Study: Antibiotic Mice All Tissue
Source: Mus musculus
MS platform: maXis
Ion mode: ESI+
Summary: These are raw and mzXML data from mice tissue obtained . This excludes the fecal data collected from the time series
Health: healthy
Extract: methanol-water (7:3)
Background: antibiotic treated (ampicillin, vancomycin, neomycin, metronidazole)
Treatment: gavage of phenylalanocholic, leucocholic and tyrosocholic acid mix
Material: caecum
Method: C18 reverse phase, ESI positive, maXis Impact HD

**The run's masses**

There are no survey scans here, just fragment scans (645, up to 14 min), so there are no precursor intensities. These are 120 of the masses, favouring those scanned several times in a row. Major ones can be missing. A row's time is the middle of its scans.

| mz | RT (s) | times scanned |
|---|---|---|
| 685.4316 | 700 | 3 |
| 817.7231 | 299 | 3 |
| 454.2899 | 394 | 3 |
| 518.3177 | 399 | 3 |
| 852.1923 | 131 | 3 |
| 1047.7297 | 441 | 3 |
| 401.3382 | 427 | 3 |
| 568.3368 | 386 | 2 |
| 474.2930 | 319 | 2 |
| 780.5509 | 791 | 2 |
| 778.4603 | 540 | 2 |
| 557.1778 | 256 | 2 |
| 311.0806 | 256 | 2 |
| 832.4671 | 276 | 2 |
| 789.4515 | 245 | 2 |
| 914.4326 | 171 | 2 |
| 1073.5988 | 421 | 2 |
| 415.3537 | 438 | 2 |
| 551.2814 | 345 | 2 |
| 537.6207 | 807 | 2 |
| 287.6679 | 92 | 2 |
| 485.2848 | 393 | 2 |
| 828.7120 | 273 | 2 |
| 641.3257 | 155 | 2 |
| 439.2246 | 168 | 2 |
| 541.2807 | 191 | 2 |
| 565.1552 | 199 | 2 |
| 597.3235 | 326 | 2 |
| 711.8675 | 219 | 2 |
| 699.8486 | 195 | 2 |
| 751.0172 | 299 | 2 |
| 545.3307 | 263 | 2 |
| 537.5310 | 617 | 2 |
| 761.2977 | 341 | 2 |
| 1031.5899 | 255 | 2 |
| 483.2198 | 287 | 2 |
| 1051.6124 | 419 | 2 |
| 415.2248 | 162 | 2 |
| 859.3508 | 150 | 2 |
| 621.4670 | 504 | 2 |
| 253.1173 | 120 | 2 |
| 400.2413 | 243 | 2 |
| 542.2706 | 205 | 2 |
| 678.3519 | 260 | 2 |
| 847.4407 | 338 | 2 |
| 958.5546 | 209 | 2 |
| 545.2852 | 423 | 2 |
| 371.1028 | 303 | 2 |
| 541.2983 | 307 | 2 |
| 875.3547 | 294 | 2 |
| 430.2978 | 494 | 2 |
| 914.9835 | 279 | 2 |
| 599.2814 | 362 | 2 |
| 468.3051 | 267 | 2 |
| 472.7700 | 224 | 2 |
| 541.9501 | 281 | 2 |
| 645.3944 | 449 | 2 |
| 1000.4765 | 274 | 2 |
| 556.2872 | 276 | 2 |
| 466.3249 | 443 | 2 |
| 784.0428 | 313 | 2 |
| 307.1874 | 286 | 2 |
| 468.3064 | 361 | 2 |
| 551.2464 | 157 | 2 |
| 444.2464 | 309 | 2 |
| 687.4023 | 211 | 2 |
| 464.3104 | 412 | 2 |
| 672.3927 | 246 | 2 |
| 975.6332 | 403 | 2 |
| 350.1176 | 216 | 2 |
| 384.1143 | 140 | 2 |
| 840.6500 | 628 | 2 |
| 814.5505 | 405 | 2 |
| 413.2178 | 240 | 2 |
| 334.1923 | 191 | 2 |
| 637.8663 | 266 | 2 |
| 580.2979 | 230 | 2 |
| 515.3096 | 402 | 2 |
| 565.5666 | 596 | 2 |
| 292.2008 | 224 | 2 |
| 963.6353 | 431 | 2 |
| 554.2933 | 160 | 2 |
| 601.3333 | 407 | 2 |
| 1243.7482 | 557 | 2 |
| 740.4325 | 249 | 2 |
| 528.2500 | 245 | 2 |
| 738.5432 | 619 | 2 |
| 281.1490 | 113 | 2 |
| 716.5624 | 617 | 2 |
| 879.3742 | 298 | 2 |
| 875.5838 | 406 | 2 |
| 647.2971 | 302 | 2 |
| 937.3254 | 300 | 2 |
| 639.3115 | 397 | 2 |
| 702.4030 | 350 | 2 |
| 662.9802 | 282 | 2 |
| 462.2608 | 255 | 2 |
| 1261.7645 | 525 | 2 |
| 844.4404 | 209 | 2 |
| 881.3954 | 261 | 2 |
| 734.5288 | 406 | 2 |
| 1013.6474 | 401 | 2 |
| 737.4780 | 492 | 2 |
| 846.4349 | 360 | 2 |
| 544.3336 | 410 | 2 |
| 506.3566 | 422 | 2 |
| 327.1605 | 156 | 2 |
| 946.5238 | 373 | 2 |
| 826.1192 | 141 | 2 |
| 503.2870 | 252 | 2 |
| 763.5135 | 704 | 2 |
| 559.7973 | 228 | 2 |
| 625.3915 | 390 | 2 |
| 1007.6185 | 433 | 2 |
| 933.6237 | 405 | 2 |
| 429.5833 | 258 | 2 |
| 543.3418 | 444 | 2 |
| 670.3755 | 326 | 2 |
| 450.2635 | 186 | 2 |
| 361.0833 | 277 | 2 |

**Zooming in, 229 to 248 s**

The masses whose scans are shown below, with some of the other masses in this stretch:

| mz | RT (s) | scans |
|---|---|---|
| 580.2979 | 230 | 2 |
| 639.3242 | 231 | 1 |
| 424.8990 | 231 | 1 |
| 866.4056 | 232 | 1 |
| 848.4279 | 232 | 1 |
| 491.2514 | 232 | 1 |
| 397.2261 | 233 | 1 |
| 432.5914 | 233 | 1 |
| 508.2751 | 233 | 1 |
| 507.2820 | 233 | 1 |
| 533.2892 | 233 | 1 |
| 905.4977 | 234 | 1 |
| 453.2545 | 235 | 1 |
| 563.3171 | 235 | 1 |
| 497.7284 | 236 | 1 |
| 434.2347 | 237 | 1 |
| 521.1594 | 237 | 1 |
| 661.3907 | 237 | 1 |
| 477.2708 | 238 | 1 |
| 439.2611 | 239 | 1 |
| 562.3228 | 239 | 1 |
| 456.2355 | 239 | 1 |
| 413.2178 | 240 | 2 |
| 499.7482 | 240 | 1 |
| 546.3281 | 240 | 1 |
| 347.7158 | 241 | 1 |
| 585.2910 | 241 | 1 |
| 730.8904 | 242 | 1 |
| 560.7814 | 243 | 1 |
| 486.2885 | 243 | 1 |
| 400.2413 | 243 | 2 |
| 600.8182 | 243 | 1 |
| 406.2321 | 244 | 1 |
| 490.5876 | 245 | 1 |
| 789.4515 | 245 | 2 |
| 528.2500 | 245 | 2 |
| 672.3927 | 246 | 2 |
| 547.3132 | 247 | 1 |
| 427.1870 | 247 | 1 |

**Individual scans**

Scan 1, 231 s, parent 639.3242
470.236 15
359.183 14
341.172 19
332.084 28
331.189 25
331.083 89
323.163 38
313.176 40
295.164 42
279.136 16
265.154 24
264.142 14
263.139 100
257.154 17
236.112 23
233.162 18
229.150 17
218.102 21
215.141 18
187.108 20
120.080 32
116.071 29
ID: Tentative composition C30H47N4O11+. This scan alone may not settle the call.
Peaks: 116.071 C5H10NO2+; 187.108 C11H13N3+•; 215.141 C15H19O+; 218.102 C9H16NO5+; 233.162 C14H21N2O+; 236.112 C9H18NO6+; 257.154 C17H21O2+; 265.154 C14H21N2O3+; 279.136 C19H19O2+; 295.164 C15H23N2O4+; 323.163 C21H23O3+; 359.183 C21H27O5+; 470.236 C23H36NO9+

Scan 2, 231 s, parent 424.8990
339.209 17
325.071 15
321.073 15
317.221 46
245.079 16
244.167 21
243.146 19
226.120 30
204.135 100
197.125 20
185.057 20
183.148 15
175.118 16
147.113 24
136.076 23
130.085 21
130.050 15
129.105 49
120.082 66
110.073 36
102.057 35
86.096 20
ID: By mass alone: 86.096 C5H12N+. Often a marker: 86.096 (leucine or isoleucine immonium); isomers are possible.

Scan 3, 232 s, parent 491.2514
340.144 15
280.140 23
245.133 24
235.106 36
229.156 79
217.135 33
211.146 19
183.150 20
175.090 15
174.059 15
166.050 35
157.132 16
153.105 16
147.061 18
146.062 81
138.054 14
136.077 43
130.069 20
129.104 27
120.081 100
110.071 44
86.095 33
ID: Tentative composition C24H35N4O7+. This scan alone may not settle the call.

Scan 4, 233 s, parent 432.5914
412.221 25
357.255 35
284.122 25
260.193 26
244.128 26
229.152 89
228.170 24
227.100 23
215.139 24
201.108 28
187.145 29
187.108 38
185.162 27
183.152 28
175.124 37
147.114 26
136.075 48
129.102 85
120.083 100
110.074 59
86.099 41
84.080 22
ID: By mass alone: 129.102 C6H13N2O+, 84.080 C5H10N+. Often a marker: 84.080 (lysine or pipecolate immonium); isomers are possible.

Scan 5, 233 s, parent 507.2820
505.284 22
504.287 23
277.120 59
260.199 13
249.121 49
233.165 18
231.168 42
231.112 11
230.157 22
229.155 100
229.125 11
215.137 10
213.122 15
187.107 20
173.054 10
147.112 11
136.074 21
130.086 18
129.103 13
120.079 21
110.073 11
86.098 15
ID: Tentative composition C25H39N4O7+.
Peaks: 130.086 C6H12NO2+; 136.074 C6H8N4+•; 147.112 C6H15N2O2+; 173.054 C6H9N2O4+; 187.107 C8H15N2O3+; 213.122 C10H17N2O3+; 215.137 C10H19N2O3+; 229.155 C11H21N2O3+; 231.112 C13H15N2O2+; 231.168 C11H23N2O3+; 249.121 C13H17N2O3+; 260.199 C17H26NO+; 277.120 C19H17O2+

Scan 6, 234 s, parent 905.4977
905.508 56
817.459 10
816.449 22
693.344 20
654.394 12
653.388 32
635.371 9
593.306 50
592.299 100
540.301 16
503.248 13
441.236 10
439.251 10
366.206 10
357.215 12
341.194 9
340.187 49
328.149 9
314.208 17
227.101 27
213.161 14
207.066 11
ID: Tentative composition C43H69N8O13+.
Peaks: 207.066 C12H7N4+; 213.161 C16H21+; 592.299 C33H42N3O7+; 816.449 C40H62N7O11+ (C3H7NO2 lost)

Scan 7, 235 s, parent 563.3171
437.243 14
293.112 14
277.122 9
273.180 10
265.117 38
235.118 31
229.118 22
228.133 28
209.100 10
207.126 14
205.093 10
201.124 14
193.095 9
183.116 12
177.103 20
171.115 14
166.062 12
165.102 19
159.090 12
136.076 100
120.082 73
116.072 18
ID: By mass alone: 136.076 C8H10NO+. Often a marker: 136.076 (tyrosine immonium); isomers are possible.

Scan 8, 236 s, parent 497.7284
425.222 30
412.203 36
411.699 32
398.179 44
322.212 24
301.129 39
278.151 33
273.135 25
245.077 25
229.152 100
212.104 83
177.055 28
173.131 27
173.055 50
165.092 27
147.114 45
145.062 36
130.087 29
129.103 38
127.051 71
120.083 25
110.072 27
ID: Unassigned.

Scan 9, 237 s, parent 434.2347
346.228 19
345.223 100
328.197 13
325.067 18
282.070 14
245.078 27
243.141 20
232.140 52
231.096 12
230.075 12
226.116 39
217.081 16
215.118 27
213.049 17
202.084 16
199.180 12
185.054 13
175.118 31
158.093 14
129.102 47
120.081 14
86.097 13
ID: By mass alone: 129.102 C6H13N2O+.

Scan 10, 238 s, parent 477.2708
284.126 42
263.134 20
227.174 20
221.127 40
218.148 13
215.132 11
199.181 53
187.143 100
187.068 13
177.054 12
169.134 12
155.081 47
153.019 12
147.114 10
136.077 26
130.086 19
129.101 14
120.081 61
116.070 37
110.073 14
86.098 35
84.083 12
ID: Tentative composition C24H37N4O6+. This scan alone may not settle the call.
Peaks: 116.070 C5H10NO2+; 129.101 C6H13N2O+; 130.086 C6H12NO2+; 153.019 C7H5O4+; 155.081 C7H11N2O2+; 169.134 C9H17N2O+; 177.054 C10H9O3+; 187.143 C9H19N2O2+; 218.148 C9H20N3O3+; 221.127 C12H17N2O2+; 227.174 C12H23N2O2+; 263.134 C9H19N4O5+; 284.126 C17H18NO3+

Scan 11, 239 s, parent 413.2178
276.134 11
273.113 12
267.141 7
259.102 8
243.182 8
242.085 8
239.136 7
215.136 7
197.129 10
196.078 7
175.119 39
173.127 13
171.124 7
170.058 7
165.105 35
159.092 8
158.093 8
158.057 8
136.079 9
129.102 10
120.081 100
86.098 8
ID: Tentative composition C22H29N4O4+.
Peaks: 129.102 C6H13N2O+; 171.124 C7H15N4O+; 173.127 C8H17N2O2+; 197.129 C10H17N2O2+; 215.136 C10H19N2O3+; 239.136 C12H19N2O3+; 273.113 C19H15NO+•; 276.134 C14H18N3O3+

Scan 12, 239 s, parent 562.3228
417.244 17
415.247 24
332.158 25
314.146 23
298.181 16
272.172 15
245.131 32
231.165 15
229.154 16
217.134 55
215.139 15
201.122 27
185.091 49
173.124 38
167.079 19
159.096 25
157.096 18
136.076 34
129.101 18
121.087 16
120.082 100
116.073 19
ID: Tentative composition C28H44N5O7+.
Peaks: 129.101 C6H13N2O+; 136.076 C8H10NO+; 157.096 C7H13N2O2+; 185.091 C8H13N2O3+; 201.122 C9H17N2O3+; 215.139 C13H17N3+•; 217.134 C13H17N2O+; 229.154 C11H21N2O3+; 245.131 C19H17+; 332.158 C17H22N3O4+; 417.244 C19H35N3O7+•

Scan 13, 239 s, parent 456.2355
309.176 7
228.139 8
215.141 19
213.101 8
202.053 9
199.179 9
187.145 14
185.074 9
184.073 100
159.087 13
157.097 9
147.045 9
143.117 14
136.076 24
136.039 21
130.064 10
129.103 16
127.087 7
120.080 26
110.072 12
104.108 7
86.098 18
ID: Likely formula C19H38NO9P ([M+H]+, ion C19H39NO9P+). This scan alone may not settle the call.
Peaks: 130.064 C9H8N+; 136.039 C7H6NO2+; 215.141 C15H19O+

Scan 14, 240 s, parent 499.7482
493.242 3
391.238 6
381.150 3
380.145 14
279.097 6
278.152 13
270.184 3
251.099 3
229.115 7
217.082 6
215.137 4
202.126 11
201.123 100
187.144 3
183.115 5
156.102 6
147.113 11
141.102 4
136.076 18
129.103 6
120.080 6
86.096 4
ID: By mass alone: 156.102 C8H14NO2+, 136.076 C8H10NO+, 129.103 C6H13N2O+. Often a marker: 136.076 (tyrosine immonium); isomers are possible.

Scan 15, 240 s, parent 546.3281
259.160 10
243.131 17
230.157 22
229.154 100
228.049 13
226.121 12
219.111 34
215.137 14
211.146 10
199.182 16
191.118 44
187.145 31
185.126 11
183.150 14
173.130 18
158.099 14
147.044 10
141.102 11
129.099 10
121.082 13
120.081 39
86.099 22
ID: Likely formula C28H43N5O6 ([M+H]+, ion C28H44N5O6+). This scan alone may not settle the call.
Peaks: 141.102 C7H13N2O+; 147.044 C9H7O2+; 185.126 C9H17N2O2+; 191.118 C11H15N2O+; 211.146 C16H19+; 215.137 C10H19N2O3+; 219.111 C12H15N2O2+; 226.121 C15H16NO+; 229.154 C11H21N2O3+

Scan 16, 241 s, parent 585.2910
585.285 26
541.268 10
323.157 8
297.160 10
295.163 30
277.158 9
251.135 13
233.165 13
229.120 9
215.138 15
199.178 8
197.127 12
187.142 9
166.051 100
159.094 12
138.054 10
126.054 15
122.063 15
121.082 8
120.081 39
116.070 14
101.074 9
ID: By mass alone: 116.070 C5H10NO2+.

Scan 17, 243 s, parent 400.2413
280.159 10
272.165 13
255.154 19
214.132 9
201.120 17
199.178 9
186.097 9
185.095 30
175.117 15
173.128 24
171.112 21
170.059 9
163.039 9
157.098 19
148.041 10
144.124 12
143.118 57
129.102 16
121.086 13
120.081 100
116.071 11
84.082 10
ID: By mass alone: 129.102 C6H13N2O+, 116.071 C5H10NO2+.

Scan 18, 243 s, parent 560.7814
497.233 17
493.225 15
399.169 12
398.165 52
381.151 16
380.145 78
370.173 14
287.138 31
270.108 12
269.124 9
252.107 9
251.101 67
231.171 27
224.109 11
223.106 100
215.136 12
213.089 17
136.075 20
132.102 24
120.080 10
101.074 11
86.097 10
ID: By mass alone: 132.102 C6H14NO2+, 86.097 C5H12N+.

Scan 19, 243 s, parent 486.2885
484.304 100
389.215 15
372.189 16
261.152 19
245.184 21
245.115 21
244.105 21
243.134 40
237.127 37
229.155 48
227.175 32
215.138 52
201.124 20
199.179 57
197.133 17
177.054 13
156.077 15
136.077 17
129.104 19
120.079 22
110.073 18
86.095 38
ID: Tentative composition C25H44NO6S+. The call may need more than this one scan. Much of the strong signal is not assigned to this ion.

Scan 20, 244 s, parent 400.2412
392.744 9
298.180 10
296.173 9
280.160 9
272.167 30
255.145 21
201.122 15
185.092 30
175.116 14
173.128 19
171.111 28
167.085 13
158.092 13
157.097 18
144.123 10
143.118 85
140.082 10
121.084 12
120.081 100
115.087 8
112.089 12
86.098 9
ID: By mass alone: 143.118 C7H15N2O+, 115.087 C5H11N2O+.

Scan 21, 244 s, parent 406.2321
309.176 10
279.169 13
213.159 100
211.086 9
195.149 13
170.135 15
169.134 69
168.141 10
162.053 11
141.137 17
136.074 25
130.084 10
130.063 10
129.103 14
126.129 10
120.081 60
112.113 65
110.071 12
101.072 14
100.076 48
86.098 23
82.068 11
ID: By mass alone: 141.137 C8H17N2+, 129.103 C6H13N2O+.

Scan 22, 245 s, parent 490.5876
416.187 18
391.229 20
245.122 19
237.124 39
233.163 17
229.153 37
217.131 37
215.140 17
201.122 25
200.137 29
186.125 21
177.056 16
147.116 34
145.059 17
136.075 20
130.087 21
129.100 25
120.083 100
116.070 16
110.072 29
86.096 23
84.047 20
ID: By mass alone: 147.116 C11H15+, 145.059 C5H9N2O3+, 116.070 C5H10NO2+, 86.096 C5H12N+. Often a marker: 86.096 (leucine or isoleucine immonium); isomers are possible.

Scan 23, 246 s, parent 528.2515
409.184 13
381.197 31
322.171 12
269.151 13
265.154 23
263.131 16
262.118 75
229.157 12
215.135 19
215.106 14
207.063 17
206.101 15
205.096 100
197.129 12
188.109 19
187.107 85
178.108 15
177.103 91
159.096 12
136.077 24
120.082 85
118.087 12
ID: No annotation.

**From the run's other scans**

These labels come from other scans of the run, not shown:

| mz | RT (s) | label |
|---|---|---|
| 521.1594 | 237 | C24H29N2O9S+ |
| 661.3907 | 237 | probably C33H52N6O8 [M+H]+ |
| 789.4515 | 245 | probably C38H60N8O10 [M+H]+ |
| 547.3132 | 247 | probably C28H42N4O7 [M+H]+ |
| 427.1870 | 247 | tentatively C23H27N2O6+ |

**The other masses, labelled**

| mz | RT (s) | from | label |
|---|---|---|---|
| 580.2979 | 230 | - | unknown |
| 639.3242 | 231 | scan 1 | tentatively C30H47N4O11+ |
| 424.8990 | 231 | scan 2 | unknown |
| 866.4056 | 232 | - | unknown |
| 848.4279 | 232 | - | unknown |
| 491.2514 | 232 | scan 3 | tentatively C24H35N4O7+ |
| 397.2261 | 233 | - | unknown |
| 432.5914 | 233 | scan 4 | unknown |
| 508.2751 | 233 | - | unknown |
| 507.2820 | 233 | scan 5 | tentatively C25H39N4O7+ |
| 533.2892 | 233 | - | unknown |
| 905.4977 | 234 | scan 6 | tentatively C43H69N8O13+ |
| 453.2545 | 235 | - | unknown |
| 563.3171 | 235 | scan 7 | unknown |
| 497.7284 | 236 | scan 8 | unknown |
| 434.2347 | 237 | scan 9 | unknown |
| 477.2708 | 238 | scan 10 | tentatively C24H37N4O6+ |
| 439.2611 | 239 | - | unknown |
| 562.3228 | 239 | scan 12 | tentatively C28H44N5O7+ |
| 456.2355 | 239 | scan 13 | probably C19H38NO9P [M+H]+ |
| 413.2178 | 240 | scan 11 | tentatively C22H29N4O4+ |
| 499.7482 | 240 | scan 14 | unknown |
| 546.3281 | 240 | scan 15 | probably C28H43N5O6 [M+H]+ |
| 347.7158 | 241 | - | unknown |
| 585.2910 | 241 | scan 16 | unknown |
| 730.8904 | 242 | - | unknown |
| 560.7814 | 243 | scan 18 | unknown |
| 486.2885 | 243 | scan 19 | tentatively C25H44NO6S+ (the spectrum may be mixed) |
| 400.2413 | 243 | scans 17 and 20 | unknown |
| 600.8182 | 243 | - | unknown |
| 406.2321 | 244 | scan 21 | unknown |
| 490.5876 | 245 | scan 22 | unknown |
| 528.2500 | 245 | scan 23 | unknown |
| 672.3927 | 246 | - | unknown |